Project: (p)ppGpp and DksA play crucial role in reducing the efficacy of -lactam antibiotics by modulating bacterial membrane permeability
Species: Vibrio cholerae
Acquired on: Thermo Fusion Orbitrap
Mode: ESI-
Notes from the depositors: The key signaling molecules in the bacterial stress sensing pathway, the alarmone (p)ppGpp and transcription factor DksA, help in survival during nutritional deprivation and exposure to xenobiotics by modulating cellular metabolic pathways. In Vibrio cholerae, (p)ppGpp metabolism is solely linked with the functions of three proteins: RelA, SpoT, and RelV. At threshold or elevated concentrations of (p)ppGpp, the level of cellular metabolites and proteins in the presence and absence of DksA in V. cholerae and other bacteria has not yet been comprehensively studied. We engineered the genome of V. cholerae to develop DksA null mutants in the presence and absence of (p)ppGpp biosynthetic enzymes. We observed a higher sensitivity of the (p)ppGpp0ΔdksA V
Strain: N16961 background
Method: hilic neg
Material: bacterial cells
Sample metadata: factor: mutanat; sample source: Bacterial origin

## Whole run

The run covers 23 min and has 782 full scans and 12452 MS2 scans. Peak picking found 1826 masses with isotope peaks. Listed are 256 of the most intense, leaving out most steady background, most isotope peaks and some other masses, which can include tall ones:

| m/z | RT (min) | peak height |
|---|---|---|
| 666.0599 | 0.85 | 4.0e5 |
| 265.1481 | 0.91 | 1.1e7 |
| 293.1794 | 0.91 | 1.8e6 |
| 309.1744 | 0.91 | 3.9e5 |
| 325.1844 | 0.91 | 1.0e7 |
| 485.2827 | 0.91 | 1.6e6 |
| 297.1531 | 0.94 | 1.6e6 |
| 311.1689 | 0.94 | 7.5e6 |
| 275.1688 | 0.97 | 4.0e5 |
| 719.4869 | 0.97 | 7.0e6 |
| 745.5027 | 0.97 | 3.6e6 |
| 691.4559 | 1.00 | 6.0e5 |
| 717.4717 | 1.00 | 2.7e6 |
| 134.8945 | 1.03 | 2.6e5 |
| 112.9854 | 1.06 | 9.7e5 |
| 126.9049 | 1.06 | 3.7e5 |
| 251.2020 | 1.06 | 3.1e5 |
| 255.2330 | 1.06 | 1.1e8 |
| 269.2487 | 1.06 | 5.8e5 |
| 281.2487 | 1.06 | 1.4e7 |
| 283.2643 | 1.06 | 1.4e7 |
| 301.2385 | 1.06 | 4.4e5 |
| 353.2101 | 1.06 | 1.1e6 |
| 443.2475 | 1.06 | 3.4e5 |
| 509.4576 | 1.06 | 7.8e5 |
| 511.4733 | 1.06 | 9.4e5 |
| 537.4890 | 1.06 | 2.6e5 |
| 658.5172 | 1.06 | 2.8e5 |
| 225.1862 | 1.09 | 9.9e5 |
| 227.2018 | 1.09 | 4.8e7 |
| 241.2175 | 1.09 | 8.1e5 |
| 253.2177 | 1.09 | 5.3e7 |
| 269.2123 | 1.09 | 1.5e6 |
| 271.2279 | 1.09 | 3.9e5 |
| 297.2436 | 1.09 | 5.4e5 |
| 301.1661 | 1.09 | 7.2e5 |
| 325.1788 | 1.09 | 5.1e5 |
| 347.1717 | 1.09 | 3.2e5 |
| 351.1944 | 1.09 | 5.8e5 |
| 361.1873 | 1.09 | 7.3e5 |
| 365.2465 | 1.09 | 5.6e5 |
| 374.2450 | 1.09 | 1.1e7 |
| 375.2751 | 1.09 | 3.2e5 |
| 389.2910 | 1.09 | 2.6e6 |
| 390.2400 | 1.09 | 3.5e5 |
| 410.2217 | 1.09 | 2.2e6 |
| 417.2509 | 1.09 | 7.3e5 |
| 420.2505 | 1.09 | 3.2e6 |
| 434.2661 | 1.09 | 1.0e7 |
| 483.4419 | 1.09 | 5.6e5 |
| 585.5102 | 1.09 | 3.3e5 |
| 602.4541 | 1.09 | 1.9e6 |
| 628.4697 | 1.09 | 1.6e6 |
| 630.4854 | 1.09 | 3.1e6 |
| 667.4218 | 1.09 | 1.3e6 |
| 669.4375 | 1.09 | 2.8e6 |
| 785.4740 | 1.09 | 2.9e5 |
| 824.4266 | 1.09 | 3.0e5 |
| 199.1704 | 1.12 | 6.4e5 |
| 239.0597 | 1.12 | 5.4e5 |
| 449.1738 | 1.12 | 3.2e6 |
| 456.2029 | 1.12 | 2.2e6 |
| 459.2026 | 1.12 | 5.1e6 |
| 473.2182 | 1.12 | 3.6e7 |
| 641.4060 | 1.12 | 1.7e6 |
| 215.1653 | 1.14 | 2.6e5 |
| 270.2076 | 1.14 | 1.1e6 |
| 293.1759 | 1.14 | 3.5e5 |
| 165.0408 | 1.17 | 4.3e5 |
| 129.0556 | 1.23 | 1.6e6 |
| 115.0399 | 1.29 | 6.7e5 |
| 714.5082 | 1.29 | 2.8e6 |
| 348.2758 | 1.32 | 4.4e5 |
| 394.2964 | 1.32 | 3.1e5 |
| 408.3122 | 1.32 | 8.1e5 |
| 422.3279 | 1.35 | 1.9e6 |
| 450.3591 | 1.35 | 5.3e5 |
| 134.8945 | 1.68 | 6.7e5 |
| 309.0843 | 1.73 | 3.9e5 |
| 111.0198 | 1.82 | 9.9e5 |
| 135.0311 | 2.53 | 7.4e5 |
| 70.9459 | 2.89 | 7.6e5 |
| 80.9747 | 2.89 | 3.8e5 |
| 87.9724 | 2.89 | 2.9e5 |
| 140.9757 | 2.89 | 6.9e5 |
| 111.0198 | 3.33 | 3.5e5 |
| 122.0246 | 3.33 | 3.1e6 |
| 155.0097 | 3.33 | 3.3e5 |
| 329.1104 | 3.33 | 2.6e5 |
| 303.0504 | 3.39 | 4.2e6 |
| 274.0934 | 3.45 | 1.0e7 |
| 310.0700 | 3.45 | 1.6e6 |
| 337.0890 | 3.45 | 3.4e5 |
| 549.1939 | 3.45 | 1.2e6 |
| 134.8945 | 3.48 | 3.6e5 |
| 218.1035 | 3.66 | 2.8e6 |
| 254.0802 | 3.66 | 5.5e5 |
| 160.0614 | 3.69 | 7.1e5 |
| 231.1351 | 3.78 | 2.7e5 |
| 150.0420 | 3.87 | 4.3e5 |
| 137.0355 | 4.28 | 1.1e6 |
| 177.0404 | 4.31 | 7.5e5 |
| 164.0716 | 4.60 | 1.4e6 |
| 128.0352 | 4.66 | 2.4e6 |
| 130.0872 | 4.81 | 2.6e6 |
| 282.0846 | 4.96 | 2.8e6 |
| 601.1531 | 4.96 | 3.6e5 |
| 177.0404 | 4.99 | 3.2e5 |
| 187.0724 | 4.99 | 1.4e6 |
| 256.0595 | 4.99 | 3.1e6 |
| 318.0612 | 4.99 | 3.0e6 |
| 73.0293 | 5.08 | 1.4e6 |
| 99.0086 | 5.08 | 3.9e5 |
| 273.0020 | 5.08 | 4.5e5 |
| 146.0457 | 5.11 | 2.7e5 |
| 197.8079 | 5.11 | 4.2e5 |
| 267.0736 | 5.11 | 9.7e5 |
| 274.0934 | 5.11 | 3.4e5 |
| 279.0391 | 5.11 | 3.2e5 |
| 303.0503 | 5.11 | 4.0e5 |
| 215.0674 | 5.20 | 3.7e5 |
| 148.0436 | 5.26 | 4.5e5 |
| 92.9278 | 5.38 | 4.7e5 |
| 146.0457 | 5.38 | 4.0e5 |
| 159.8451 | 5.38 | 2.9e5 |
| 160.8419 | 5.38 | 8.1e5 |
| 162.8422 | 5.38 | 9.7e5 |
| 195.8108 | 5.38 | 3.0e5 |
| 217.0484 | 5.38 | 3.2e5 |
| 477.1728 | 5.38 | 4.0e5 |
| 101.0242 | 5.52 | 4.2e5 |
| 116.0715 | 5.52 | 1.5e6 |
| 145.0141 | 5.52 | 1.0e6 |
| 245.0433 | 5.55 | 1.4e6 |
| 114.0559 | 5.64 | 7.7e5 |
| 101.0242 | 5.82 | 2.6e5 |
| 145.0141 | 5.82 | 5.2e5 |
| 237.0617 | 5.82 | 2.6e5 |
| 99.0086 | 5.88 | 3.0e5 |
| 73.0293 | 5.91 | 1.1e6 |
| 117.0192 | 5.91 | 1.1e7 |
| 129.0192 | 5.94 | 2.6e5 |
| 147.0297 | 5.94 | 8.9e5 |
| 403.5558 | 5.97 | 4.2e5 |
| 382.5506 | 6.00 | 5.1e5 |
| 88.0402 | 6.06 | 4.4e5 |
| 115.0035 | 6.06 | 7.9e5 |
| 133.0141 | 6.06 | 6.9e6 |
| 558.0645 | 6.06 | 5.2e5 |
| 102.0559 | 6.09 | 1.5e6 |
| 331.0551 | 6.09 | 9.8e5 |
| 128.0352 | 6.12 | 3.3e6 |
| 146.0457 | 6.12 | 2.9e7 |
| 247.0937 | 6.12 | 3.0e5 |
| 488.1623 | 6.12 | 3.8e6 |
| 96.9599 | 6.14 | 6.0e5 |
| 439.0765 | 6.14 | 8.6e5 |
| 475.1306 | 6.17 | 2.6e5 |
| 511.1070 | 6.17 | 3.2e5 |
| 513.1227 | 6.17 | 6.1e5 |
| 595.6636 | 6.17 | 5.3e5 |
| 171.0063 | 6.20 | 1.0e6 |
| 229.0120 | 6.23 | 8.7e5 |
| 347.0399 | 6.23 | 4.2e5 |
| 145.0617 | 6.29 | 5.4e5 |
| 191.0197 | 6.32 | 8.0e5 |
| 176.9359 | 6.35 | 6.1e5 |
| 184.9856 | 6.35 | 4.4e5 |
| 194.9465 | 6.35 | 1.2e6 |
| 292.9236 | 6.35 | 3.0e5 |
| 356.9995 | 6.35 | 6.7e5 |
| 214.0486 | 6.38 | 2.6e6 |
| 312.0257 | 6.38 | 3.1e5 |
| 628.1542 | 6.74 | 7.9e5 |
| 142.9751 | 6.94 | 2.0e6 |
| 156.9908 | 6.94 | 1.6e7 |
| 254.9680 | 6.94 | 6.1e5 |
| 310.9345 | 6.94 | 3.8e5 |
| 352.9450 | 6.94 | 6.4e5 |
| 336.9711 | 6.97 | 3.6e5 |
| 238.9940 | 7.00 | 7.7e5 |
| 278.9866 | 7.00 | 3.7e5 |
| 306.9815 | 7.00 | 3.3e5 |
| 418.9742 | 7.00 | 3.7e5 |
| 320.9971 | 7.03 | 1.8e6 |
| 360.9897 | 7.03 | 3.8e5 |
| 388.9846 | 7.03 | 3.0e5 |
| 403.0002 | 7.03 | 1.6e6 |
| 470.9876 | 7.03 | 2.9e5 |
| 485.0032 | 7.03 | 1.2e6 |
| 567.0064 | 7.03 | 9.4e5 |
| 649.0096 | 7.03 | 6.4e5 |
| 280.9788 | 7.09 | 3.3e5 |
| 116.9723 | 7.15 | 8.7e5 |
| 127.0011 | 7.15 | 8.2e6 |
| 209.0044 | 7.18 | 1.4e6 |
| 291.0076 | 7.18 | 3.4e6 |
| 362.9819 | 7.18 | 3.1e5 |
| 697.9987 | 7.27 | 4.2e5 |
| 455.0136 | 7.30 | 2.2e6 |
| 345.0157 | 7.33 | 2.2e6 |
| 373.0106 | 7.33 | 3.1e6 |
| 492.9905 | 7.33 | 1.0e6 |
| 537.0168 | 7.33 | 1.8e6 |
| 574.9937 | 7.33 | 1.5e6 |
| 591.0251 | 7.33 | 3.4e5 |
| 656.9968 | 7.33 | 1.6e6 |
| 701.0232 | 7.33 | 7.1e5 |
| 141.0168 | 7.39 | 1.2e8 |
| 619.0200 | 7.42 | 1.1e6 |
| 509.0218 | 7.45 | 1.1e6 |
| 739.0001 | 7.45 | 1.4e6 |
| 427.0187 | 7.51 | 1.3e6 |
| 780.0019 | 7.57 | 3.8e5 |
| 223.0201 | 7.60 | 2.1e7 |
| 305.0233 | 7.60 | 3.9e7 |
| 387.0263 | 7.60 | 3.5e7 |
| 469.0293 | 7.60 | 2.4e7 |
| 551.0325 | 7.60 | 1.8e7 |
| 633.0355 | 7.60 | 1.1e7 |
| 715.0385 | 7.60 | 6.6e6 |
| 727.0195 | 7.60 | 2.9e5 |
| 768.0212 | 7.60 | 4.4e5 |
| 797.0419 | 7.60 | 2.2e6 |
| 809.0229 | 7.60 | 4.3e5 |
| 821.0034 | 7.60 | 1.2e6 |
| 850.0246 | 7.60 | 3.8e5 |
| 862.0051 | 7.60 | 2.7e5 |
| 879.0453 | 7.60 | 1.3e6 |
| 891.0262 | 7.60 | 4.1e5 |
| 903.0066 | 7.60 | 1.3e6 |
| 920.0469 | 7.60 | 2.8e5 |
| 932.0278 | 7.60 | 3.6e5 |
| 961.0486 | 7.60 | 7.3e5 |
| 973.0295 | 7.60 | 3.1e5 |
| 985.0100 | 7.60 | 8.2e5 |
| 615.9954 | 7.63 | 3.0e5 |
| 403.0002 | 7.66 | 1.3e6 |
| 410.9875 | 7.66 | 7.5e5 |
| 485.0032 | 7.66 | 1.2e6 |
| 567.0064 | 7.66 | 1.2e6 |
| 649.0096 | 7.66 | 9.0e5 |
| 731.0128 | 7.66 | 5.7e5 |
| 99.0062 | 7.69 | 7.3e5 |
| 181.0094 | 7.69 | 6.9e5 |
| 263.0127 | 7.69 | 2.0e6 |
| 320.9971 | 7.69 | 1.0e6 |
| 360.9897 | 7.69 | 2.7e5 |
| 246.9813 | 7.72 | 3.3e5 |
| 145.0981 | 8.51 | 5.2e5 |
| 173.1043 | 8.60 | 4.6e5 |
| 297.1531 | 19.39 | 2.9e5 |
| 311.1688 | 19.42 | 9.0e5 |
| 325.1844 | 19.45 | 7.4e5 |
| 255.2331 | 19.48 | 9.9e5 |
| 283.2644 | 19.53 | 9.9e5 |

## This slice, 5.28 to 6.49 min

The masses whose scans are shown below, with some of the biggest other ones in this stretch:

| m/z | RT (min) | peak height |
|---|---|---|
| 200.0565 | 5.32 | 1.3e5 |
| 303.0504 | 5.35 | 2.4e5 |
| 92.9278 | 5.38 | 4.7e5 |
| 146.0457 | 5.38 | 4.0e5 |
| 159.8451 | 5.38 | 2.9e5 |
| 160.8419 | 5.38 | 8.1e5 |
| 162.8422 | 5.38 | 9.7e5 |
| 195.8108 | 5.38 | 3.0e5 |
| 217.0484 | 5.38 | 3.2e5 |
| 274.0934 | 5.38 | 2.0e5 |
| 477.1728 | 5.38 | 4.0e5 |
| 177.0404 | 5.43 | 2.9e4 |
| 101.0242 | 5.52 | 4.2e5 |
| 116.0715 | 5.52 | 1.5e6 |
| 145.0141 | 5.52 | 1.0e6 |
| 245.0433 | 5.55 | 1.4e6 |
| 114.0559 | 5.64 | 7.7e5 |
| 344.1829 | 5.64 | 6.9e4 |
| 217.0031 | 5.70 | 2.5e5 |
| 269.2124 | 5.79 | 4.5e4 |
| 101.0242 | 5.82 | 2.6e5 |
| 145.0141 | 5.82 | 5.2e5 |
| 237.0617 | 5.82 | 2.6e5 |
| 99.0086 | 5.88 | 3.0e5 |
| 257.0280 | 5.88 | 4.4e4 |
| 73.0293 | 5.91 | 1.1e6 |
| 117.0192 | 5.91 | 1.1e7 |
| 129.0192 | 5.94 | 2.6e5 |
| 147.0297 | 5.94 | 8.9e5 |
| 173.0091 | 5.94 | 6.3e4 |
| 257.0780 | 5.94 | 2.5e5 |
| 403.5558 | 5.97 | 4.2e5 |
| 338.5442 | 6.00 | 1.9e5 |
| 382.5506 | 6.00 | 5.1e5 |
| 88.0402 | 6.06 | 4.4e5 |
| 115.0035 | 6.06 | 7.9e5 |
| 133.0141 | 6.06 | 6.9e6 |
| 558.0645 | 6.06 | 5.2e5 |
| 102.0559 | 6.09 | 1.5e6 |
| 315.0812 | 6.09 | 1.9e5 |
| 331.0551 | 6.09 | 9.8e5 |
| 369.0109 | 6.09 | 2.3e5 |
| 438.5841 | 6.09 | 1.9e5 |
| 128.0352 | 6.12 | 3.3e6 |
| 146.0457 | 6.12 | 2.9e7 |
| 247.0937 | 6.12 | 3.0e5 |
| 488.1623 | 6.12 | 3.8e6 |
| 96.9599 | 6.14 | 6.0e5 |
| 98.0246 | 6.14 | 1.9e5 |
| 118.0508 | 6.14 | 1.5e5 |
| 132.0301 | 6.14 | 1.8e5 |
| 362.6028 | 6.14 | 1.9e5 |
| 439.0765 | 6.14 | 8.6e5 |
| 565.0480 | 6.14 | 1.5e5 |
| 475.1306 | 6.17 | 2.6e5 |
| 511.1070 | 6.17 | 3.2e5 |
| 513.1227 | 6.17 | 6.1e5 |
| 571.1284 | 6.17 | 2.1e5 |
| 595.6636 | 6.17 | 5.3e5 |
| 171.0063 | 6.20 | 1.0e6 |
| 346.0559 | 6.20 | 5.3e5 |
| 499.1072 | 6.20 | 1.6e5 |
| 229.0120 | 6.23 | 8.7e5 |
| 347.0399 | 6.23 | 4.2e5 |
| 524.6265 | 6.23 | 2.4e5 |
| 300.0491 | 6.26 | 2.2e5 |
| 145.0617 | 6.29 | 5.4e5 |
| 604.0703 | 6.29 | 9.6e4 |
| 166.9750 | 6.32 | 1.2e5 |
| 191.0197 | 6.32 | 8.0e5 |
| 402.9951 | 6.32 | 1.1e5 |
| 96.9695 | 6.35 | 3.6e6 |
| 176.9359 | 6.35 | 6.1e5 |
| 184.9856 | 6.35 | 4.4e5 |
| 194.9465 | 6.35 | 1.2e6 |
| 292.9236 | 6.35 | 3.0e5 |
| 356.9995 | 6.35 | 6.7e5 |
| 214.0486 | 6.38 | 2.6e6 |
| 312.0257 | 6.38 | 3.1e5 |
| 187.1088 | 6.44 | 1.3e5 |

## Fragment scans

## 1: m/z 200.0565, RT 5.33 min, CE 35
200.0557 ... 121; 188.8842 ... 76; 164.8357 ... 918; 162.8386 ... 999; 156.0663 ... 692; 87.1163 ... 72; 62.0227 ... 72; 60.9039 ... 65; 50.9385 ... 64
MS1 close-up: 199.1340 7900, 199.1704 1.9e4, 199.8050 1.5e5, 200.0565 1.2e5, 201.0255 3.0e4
Tentative composition C8H10NO5-. Some main peaks are unassigned, so the spectrum may be mixed. The spectrum may be mixed.

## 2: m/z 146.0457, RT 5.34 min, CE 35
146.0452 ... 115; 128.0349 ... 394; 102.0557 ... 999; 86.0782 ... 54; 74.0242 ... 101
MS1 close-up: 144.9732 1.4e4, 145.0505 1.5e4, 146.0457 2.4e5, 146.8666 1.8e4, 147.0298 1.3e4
[M-H]- of C5H9NO4: glutamic acid, NC(CCC(=O)O)C(=O)O. Confidence 0.95. Class: Carboxylic acids and derivatives.
Assigned peaks: 74.0242 C2H4NO2- glycinate; 102.0557 C4H8NO2- loss of CO2; 128.0349 C5H6NO3- loss of H2O; 146.0452 C5H8NO4- (precursor)
Ranked candidates for C5H9NO4 [M-H]-: 95% glutamic acid, NC(CCC(=O)O)C(=O)O; 5% other

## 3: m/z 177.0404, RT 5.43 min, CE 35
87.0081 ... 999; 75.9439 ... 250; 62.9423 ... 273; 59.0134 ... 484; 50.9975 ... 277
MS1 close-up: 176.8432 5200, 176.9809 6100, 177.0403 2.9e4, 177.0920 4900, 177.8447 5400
Ion formula C6H9O6-; adduct and structure open. Confidence 1.00.
Assigned peaks: 59.0134 C2H3O2- loss of C4H6O4; 87.0081 C3H3O3- loss of C3H6O3

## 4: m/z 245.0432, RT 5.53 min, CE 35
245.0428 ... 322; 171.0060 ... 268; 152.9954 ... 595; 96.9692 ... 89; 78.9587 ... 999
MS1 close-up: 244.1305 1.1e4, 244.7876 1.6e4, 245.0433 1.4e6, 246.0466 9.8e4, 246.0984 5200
Ion formula C6H14O8P-; adduct and structure open. Confidence 1.00.
Assigned peaks: 78.9587 O3P- loss of C6H14O5; 96.9692 H2O4P- loss of C6H12O4; 152.9954 C3H6O5P- loss of C3H8O3; 171.0060 C3H8O6P- loss of C3H6O2; 245.0428 C6H14O8P- (precursor)

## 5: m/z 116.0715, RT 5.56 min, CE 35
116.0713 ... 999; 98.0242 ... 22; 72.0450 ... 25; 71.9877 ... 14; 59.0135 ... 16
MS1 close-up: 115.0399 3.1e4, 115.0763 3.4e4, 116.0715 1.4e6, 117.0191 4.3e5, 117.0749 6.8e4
Ion formula C5H10NO2-; adduct and structure open. Confidence 0.98.
Assigned peaks: 59.0135 C2H3O2- loss of C3H7N; 72.0450 C3H6NO- loss of C2H4O; 116.0713 C5H10NO2- (precursor)

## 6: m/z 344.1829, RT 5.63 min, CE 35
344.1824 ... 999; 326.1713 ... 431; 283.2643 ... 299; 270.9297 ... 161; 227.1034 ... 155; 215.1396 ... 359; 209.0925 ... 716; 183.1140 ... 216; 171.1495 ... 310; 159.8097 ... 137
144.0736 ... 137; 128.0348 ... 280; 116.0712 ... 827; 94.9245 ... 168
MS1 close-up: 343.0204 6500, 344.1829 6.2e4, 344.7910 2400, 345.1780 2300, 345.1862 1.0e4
C15H26N3O6-; most likely C15H27N3O6 as [M-H]-. No structure assigned. Confidence 0.97.
Assigned peaks: 116.0712 C5H10NO2-; 128.0348 C5H6NO3-; 171.1495 C9H19N2O- loss of C6H7NO5; 183.1140 C9H15N2O2- loss of C6H11NO4; 209.0925 C10H13N2O3- loss of C5H13NO3; 215.1396 C10H19N2O3- loss of C5H7NO3; 227.1034 C10H15N2O4- loss of C5H11NO2; 326.1713 C15H24N3O5- loss of H2O; 344.1824 C15H26N3O6- (precursor)
Ranked candidates for C15H27N3O6 [M-H]-: 40% Glu-Val-Val, CC(C)C(NC(=O)C(NC(=O)C(N)CCC(=O)O)C(C)C)C(=O)O; 60% other

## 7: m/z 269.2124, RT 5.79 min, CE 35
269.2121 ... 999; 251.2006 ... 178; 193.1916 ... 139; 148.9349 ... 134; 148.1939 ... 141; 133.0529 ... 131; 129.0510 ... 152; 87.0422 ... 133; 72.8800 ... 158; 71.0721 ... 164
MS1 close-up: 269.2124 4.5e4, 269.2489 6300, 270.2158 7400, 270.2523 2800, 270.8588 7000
Tentative composition C16H29O3-.

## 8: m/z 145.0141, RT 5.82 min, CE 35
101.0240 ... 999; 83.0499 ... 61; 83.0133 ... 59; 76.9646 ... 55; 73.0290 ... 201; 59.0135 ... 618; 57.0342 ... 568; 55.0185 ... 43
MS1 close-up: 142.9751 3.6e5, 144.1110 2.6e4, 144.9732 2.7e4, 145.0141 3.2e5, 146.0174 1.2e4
C5H5O5-; most likely C5H6O5 as [M-H]-. No structure assigned. Confidence 0.98.
Assigned peaks: 55.0185 C3H3O- loss of C2H2O4; 57.0342 C3H5O- loss of C2O4; 59.0135 C2H3O2- loss of C3H2O3; 73.0290 C3H5O2- loss of C2O3; 83.0133 C4H3O2- loss of CH2O3; 101.0240 C4H5O3- loss of CO2
Ranked candidates for C5H6O5 [M-H]-: 50% Alpha-ketoglutaric acid, O=C(O)CCC(=O)C(=O)O; 20% Acetonedicarboxylic acid, O=C(O)CC(=O)CC(=O)O; 30% other

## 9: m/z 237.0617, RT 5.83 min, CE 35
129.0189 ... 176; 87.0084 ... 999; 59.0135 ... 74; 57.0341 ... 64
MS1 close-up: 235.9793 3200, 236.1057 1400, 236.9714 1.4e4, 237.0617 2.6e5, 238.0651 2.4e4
Ion formula C8H13O8-; adduct and structure open. Confidence 1.00.
Assigned peaks: 57.0341 C3H5O- loss of C5H8O7; 59.0135 C2H3O2- loss of C6H10O6; 87.0084 C3H3O3- loss of C5H10O5; 129.0189 C5H5O4- loss of C3H8O4

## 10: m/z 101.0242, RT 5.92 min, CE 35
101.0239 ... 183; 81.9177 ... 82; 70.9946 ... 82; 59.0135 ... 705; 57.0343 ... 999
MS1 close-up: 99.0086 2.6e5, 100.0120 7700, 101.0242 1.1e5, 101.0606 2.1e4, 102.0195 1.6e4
Comes out with scan 8, whose fragments include this mass, so it may be a piece broken off in the ion source. Without that clue: Ion formula C4H5O3-; adduct and structure open. Confidence 0.91.
Assigned peaks: 57.0343 C3H5O- loss of CO2; 59.0135 C2H3O2- loss of C2H2O; 101.0239 C4H5O3- (precursor)

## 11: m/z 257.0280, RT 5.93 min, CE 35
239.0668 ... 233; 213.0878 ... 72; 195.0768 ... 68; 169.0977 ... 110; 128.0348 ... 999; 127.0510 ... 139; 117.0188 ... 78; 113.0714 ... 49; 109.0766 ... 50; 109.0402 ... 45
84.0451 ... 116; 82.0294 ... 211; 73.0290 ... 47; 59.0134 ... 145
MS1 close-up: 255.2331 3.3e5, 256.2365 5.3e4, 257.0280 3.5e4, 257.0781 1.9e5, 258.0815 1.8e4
No annotation. The spectrum may be mixed.

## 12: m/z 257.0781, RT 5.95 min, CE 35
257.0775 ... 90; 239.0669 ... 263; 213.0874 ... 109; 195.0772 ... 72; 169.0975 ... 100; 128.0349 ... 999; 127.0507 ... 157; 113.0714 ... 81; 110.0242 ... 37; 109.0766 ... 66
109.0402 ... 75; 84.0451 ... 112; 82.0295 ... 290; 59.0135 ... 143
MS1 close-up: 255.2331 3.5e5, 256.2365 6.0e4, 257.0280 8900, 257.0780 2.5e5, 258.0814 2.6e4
Ion formula C10H13N2O6-; adduct and structure open. Confidence 1.00. Class: Carboxylic acids and derivatives.
Assigned peaks: 59.0135 C2H3O2- loss of C8H10N2O4; 82.0295 C4H4NO- loss of C6H9NO5; 84.0451 C4H6NO- loss of C6H7NO5; 109.0402 C5H5N2O- loss of C5H8O5; 109.0766 C6H9N2- loss of C4H4O6; 113.0714 C5H9N2O- loss of C5H4O5; 127.0507 C5H7N2O2- loss of C5H6O4; 128.0349 C5H6NO3- loss of C5H7NO3; 169.0975 C8H13N2O2- loss of C2O4; 195.0772 C9H11N2O3- loss of CH2O3; 213.0874 C9H13N2O4- loss of CO2; 239.0669 C10H11N2O5- loss of H2O; 257.0775 C10H13N2O6- (precursor)

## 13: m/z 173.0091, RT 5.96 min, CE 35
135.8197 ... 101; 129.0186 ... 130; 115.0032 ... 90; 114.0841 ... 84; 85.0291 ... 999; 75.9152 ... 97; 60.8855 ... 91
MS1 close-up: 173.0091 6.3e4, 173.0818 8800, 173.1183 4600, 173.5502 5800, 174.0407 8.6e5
Ion formula C6H5O6-; adduct and structure open. Confidence 1.00. Class: Carboxylic acids and derivatives.
Assigned peaks: 85.0291 C4H5O2- loss of C2O4; 115.0032 C4H3O4- loss of C2H2O2; 129.0186 C5H5O4- loss of CO2

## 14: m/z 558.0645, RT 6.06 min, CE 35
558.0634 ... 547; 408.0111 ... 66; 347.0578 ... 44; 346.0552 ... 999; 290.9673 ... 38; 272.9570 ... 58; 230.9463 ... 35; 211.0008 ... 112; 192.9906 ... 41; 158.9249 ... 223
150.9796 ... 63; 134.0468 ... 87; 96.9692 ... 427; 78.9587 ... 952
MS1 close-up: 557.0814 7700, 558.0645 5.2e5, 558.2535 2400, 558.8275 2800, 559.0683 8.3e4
Adenosine 5'-diphosphoribose, C15H23N5O14P2, [M-H]-, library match (level 2). SMILES Nc1ncnc2c1ncn2C1OC(COP(=O)(O)OP(=O)(O)OCC2OC(O)C(O)C2O)C(O)C1O Could also be Nc1ncnc2c1ncn2C1OC(COP(=O)(O)OP(=O)(O)OCC(O)C(O)C(O)C=O)C(O)C1O. (Nucleosides, nucleotides, and analogues / Purine nucleotides).
Assigned peaks: 78.9587 O3P-; 96.9692 H2O4P-; 134.0468 C5H4N5-; 150.9796 C3H4O5P-; 211.0008 C5H8O7P-; 558.0634 C15H22N5O14P2- (precursor)

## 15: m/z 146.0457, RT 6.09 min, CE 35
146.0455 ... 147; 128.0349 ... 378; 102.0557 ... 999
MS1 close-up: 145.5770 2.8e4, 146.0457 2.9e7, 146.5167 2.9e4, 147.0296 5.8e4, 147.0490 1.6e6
Ion formula C5H8NO4-; adduct and structure open. Confidence 1.00.
Assigned peaks: 102.0557 C4H8NO2- loss of CO2; 128.0349 C5H6NO3- loss of H2O; 146.0455 C5H8NO4- (precursor)

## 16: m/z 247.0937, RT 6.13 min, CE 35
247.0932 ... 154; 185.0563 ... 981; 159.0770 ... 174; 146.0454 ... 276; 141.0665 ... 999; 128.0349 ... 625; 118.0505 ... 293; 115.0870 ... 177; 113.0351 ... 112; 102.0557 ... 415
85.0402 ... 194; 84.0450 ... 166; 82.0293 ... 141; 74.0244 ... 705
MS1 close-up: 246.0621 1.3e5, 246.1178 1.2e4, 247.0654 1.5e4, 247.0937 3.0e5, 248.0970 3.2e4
C9H15N2O6-; most likely C9H16N2O6 as [M-H]-. No structure assigned. Confidence 0.98. Class: Carboxylic acids and derivatives.
Assigned peaks: 74.0244 C2H4NO2- loss of C7H11NO4; 82.0293 C4H4NO- loss of C5H11NO5; 84.0450 C4H6NO- loss of C5H9NO5; 85.0402 C3H5N2O- loss of C6H10O5; 102.0557 C4H8NO2- loss of C5H7NO4; 113.0351 C4H5N2O2- loss of C5H10O4; 115.0870 C5H11N2O- loss of C4H4O5; 118.0505 C4H8NO3- loss of C5H7NO3; 128.0349 C5H6NO3- loss of C4H9NO3; 141.0665 C6H9N2O2- loss of C3H6O4; 146.0454 C5H8NO4- loss of C4H7NO2; 159.0770 C6H11N2O3- loss of C3H4O3; 185.0563 C7H9N2O4- loss of C2H6O2; 247.0932 C9H15N2O6- (precursor)
Ranked candidates for C9H16N2O6 [M-H]-: 18% Thr-Glu, CC(O)C(N)C(=O)NC(CCC(=O)O)C(=O)O; 12% Glu-Thr, CC(O)C(NC(=O)C(N)CCC(=O)O)C(=O)O; 70% other

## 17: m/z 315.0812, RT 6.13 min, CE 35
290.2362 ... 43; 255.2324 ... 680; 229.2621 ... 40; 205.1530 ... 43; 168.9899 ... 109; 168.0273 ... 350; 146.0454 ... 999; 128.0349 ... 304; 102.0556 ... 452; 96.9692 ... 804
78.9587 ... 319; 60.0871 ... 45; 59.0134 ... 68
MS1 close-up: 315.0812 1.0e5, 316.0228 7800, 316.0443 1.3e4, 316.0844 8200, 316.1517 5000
Appears at about the same time as scan 16, and together they fit one molecule, C9H16N2O6, as [M-H]- there and [M-H+HCOONa]- here. The ion is then C10H16N2NaO8-.
Assigned peaks: 59.0134 C2H3O2-; 102.0556 C4H8NO2-; 128.0349 C5H6NO3- loss of C5H10NNaO5; 146.0454 C5H8NO4- loss of C5H8NNaO4; 168.0273 C5H7NNaO4- loss of C5H9NO4

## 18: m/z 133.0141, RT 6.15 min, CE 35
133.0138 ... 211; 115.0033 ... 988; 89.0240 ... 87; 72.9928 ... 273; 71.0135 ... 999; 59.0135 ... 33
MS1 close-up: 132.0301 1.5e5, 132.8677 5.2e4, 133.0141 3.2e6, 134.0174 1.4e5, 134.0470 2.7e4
Ion formula C4H5O5-; adduct and structure open. Confidence 1.00. Class: Hydroxy acids and derivatives.
Assigned peaks: 71.0135 C3H3O2- loss of CH2O3; 72.9928 C2HO3- loss of C2H4O2; 89.0240 C3H5O3- loss of CO2; 115.0033 C4H3O4- loss of H2O; 133.0138 C4H5O5- (precursor)

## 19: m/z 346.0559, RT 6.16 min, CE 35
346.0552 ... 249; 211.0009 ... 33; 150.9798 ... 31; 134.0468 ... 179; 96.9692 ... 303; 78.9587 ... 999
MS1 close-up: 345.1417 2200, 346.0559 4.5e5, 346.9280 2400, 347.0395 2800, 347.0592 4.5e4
Putatively adenosine 5'-monophosphate (C10H14N5O7P, [M-H]-): C1(n2cnc3c(N)ncnc32)OC(COP(=O)(O)O)C(O)C1O Alternative with the same formula: 3'-AMP (Nc1ncnc2c1ncn2C1OC(CO)C(OP(=O)(O)O)C1O).
Assigned peaks: 78.9587 O3P-; 96.9692 H2O4P-; 134.0468 C5H4N5-; 150.9798 C3H4O5P- loss of C7H9N5O2; 346.0552 C10H13N5O7P- (precursor)

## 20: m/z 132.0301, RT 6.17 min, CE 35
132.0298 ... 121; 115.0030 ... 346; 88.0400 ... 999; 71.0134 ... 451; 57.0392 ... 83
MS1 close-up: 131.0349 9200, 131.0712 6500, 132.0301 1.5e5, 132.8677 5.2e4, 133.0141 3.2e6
[M-H]- of C4H7NO4: Aspartic acid, NC(CC(=O)O)C(=O)O. Confidence 0.97.
Assigned peaks: 71.0134 C3H3O2- loss of CH3NO2; 88.0400 C3H6NO2- loss of CO2; 115.0030 C4H3O4- loss of NH3; 132.0298 C4H6NO4- (precursor)
Ranked candidates for C4H7NO4 [M-H]-: 97% Aspartic acid, NC(CC(=O)O)C(=O)O; 3% other

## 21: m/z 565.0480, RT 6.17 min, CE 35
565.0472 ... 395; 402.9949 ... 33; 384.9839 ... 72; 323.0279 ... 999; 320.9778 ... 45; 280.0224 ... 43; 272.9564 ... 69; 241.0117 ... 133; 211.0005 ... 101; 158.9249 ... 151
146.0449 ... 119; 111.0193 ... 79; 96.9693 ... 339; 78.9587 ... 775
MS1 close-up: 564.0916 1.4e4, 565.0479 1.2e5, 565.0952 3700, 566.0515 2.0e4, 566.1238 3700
Uridine diphosphate glucose, C15H24N2O17P2, [M-H]-, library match (level 2). SMILES O=c1nc(O)ccn1C1OC(COP(=O)(O)OP(=O)(O)OC2OC(CO)C(O)C(O)C2O)C(O)C1O Stereochemistry is not determined.
Assigned peaks: 78.9587 O3P-; 96.9693 H2O4P-; 111.0193 C4H3N2O2-; 211.0005 C5H8O7P-; 241.0117 C6H10O8P-; 280.0224 C8H11NO8P-; 320.9778 C6H11O11P2-; 323.0279 C9H12N2O9P-; 384.9839 C9H11N2O11P2- loss of C6H12O6; 565.0472 C15H23N2O17P2- (precursor)

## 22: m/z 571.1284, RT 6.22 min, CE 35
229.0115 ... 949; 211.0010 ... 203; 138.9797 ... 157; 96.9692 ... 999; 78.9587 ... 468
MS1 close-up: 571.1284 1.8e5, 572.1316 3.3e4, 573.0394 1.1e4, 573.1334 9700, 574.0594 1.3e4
Tentative composition C17H32O19P-. This ion alone may not settle the call. Confidence 0.87.
Assigned peaks: 78.9587 O3P-; 96.9692 H2O4P-; 138.9797 C2H4O5P-; 211.0010 C5H8O7P-; 229.0115 C5H10O8P-

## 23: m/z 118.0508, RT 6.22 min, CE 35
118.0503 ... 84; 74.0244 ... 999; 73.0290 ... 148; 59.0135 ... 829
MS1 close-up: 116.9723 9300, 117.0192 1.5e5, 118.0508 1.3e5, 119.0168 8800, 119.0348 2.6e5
Comes out with scan 16, whose fragments include this mass, so it may be a piece broken off in the ion source. From this scan alone: C4H8NO3-; most likely C4H9NO3 as [M-H]-. No structure assigned. Confidence 0.93.
Assigned peaks: 59.0135 C2H3O2- loss of C2H5NO; 73.0290 C3H5O2- loss of CH3NO; 74.0244 C2H4NO2- loss of C2H4O; 118.0503 C4H8NO3- (precursor)
Ranked candidates for C4H9NO3 [M-H]-: 6% N-hydroxy-N-(1-hydroxyethyl)acetamide, CC(=O)N(O)C(C)O; 5% N,3-dihydroxybutanamide, CC(O)CC(=O)NO; 3% 3-nitro-2-butanol, CC(O)C(C)[N+](=O)[O-]; 86% other

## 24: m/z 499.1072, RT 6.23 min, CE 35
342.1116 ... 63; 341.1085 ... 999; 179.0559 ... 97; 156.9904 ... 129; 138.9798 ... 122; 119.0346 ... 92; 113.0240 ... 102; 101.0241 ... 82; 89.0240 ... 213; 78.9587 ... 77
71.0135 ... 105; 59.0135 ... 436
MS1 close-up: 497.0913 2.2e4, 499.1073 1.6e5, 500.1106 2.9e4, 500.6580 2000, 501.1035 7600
Formula candidates: C15H24N4O13P- 0.33.

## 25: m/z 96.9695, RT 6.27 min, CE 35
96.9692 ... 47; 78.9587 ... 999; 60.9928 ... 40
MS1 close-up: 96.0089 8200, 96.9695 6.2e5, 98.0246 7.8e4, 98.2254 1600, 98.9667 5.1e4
Ion formula H2O4P-; adduct and structure open. Possibly formed in the source. Confidence 0.96.
Assigned peaks: 78.9587 O3P- loss of H2O; 96.9692 H2O4P- (precursor)

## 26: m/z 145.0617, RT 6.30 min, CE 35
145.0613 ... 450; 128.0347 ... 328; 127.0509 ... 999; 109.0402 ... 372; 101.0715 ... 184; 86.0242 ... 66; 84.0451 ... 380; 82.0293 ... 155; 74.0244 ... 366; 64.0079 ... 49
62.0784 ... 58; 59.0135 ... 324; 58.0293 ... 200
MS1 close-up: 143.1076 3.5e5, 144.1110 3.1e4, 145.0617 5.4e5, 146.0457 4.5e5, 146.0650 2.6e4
[M-H]-, C5H10N2O3, N=C(O)CCC(N)C(=O)O, Glutamine [level 2]. Class: Organic acids and derivatives > Carboxylic acids and derivatives.
Assigned peaks: 58.0293 C2H4NO- loss of C3H5NO2; 74.0244 C2H4NO2- glycinate; 82.0293 C4H4NO- loss of CH5NO2; 84.0451 C4H6NO- loss of CH3NO2; 86.0242 C3H4NO2- loss of C2H5NO; 101.0715 C4H9N2O- loss of CO2; 109.0402 C5H5N2O- loss of 2 H2O; 127.0509 C5H7N2O2- loss of H2O; 128.0347 C5H6NO3- loss of NH3; 145.0613 C5H9N2O3- (precursor)

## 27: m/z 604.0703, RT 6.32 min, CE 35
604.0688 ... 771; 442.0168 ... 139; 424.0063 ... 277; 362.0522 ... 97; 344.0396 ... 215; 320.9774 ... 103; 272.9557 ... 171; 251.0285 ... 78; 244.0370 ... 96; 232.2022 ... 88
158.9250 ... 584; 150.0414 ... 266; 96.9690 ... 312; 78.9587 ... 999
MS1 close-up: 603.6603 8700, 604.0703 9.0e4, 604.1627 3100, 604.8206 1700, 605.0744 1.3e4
Guanosine diphosphate mannose, C16H25N5O16P2, [M-H]-, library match (level 2). SMILES N=c1nc(O)c2ncn(C3OC(COP(=O)(O)OP(=O)(O)OC4OC(CO)C(O)C(O)C4O)C(O)C3O)c2[nH]1 Regioisomers cannot be ruled out by MS2.
Assigned peaks: 78.9587 O3P-; 96.9690 H2O4P-; 150.0414 C5H4N5O-; 272.9557 C5H7O9P2-; 424.0063 C12H14N2O11P2-•; 442.0168 C12H16N2O12P2-•; 604.0688 C16H24N5O16P2- (precursor)

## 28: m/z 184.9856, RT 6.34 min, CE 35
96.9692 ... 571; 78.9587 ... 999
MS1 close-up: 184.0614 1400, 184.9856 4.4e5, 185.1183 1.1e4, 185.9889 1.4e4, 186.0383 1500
Ion formula C3H6O7P-; adduct and structure open. Confidence 1.00.
Assigned peaks: 78.9587 O3P- loss of C3H6O4; 96.9692 H2O4P- loss of C3H4O3

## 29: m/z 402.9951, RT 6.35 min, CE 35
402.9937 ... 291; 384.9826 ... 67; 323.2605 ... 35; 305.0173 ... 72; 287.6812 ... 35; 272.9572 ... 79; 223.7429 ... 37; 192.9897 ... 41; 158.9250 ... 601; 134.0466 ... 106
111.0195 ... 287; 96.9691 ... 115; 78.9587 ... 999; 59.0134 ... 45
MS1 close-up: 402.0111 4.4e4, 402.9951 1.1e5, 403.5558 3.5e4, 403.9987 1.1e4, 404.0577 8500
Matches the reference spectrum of Uridine 5'-diphosphate. Formula C9H14N2O12P2, ion [M-H]-, structure O=c1ccn(C2OC(COP(=O)(O)OP(=O)(O)O)C(O)C2O)c(=O)[nH]1. Class: Nucleosides, nucleotides, and analogues > Pyrimidine nucleotides.
Assigned peaks: 78.9587 O3P- metaphosphate; 96.9691 H2O4P- dihydrogen phosphate; 111.0195 C4H3N2O2- (piece *n1ccc(=O)[nH]c1=O); 192.9897 C5H6O6P-; 305.0173 C9H10N2O8P- (piece *P(=O)(O)OCC1OC(n2ccc(=O)[nH]c2=O)C(O)C1O); 384.9826 C9H11N2O11P2- loss of H2O; 402.9937 C9H13N2O12P2- (precursor)

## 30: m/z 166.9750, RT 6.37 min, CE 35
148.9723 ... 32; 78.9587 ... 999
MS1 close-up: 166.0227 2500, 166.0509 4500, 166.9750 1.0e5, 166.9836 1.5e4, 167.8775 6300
C3H4O6P-; most likely C3H5O6P as [M-H]-. No structure assigned. Confidence 0.95.
Assigned peaks: 78.9587 O3P- loss of C3H4O3
Ranked candidates for C3H5O6P [M-H]-: 26% Phosphoenolpyruvate, C=C(OP(=O)(O)O)C(=O)O; 74% other

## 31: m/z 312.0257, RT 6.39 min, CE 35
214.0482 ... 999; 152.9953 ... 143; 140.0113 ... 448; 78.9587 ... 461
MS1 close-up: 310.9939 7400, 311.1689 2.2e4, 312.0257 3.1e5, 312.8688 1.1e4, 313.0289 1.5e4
Precursor ion composition C5H16NO10P2-; no structure assigned.
Assigned peaks: 78.9587 O3P-; 140.0113 C2H7NO4P- loss of C3H9O6P; 152.9953 C3H6O5P-; 214.0482 C5H13NO6P- loss of H3PO4

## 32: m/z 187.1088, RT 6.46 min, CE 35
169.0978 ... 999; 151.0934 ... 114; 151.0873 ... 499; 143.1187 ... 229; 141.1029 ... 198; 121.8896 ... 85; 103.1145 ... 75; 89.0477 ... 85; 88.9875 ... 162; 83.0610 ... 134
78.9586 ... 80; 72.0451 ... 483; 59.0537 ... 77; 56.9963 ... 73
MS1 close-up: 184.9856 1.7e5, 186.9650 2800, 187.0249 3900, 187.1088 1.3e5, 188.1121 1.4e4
Ion formula C8H15N2O3-; adduct and structure open. Confidence 1.00.
Assigned peaks: 72.0451 C3H6NO- loss of C5H9NO2; 83.0610 C4H7N2- loss of C4H8O3; 141.1029 C7H13N2O- loss of CH2O2; 143.1187 C7H15N2O- loss of CO2; 151.0873 C8H11N2O- loss of 2 H2O; 169.0978 C8H13N2O2- loss of H2O

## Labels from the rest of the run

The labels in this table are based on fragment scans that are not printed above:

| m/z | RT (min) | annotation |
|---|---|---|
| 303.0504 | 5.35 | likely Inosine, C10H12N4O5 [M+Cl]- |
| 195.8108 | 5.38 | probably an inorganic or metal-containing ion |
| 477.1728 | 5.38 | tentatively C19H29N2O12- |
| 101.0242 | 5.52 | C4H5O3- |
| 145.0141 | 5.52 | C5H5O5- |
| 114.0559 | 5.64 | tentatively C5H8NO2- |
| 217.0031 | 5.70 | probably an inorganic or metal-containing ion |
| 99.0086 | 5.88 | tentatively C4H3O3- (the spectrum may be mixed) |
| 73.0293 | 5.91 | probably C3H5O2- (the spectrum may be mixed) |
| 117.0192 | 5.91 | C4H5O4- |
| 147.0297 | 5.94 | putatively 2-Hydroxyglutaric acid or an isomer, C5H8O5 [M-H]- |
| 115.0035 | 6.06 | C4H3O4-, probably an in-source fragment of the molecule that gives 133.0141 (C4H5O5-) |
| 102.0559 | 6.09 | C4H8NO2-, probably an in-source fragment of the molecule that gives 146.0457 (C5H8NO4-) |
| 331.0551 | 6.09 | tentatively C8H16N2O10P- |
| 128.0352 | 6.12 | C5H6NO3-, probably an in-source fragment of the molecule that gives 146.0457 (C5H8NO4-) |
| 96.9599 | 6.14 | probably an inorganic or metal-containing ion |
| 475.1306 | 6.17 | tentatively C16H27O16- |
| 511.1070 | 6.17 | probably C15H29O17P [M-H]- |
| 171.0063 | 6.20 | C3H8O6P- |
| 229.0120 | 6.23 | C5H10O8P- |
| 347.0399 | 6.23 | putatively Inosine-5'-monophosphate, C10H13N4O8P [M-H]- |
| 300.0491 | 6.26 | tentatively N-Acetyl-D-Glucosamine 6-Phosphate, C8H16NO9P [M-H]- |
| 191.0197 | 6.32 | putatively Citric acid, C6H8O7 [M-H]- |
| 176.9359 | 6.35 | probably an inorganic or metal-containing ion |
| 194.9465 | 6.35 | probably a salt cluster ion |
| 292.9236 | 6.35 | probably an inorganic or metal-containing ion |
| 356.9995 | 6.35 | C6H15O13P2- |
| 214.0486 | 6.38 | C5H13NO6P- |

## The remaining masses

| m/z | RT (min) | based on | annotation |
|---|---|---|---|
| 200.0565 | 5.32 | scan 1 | tentatively C8H10NO5- (the spectrum may be mixed) |
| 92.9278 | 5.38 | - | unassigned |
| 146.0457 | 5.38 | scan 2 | glutamic acid, C5H9NO4 [M-H]- |
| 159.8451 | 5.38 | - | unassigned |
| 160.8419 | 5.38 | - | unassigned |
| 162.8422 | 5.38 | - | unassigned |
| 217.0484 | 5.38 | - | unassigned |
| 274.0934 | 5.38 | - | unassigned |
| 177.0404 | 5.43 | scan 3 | C6H9O6- |
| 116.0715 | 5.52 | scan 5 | C5H10NO2- |
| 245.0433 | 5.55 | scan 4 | C6H14O8P- |
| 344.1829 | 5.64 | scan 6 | probably C15H27N3O6 [M-H]- |
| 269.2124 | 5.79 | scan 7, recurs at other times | tentatively C16H29O3- (perhaps background, or a peak's tail) |
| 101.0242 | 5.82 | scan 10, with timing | C4H5O3-, probably an in-source fragment of the molecule that gives 145.0141 (C5H6O5) |
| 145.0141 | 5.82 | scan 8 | probably C5H6O5 [M-H]- |
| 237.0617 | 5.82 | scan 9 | C8H13O8- |
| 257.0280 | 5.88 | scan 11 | unassigned |
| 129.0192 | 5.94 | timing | probably [M-H-H2O]- of the molecule that gives 147.0297 (putatively 2-Hydroxyglutaric acid or an isomer) |
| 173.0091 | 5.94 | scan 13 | C6H5O6- |
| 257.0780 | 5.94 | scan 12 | C10H13N2O6- |
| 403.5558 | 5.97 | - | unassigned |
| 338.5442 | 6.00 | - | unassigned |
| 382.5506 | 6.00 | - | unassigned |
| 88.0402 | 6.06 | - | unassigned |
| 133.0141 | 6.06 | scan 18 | C4H5O5- |
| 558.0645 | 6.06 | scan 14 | putatively Adenosine 5'-diphosphoribose or an isomer, C15H23N5O14P2 [M-H]- |
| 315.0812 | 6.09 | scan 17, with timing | probably [M-H+HCOONa]- of the molecule that gives 247.0937 (C9H16N2O6) |
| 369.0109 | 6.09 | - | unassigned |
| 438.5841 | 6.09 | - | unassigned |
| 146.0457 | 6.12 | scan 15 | C5H8NO4- |
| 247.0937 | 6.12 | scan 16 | probably C9H16N2O6 [M-H]- |
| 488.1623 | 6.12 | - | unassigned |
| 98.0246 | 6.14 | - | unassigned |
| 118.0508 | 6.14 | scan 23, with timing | C4H8NO3-, probably an in-source fragment of the molecule that gives 247.0937 (C9H16N2O6) |
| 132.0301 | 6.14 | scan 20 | Aspartic acid, C4H7NO4 [M-H]- |
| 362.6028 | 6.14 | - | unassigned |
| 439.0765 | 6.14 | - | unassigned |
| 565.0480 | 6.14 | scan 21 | putatively Uridine diphosphate glucose or an isomer, C15H24N2O17P2 [M-H]- |
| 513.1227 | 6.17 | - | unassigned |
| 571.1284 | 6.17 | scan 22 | tentatively C17H32O19P- |
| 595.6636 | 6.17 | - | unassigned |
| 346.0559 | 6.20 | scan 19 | putatively adenosine 5'-monophosphate or an isomer, C10H14N5O7P [M-H]- |
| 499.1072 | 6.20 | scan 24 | unassigned |
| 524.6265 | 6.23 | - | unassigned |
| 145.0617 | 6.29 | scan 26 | putatively Glutamine, C5H10N2O3 [M-H]- |
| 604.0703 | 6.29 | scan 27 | putatively Guanosine diphosphate mannose or an isomer, C16H25N5O16P2 [M-H]- |
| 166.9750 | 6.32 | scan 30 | probably C3H5O6P [M-H]- |
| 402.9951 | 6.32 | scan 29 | putatively Uridine 5'-diphosphate, C9H14N2O12P2 [M-H]- |
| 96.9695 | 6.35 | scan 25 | probably H2O4P- |
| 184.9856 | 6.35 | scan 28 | C3H6O7P- |
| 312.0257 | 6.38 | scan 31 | C5H16NO10P2- |
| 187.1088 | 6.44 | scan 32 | C8H15N2O3- |

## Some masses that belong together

- At 5.82 min, 2 masses probably come from one molecule, C5H6O5: 145.0141 [M-H]- and 101.0242 fragment.
- At 5.94 min, 2 masses probably come from one molecule, putatively 2-Hydroxyglutaric acid or an isomer (C5H8O5): 147.0297 [M-H]- and 129.0192 [M-H-H2O]-.
- At 6.12 min, 3 masses probably come from one molecule, C9H16N2O6: 247.0937 [M-H]-, 315.0812 [M-H+HCOONa]- and 118.0508 fragment.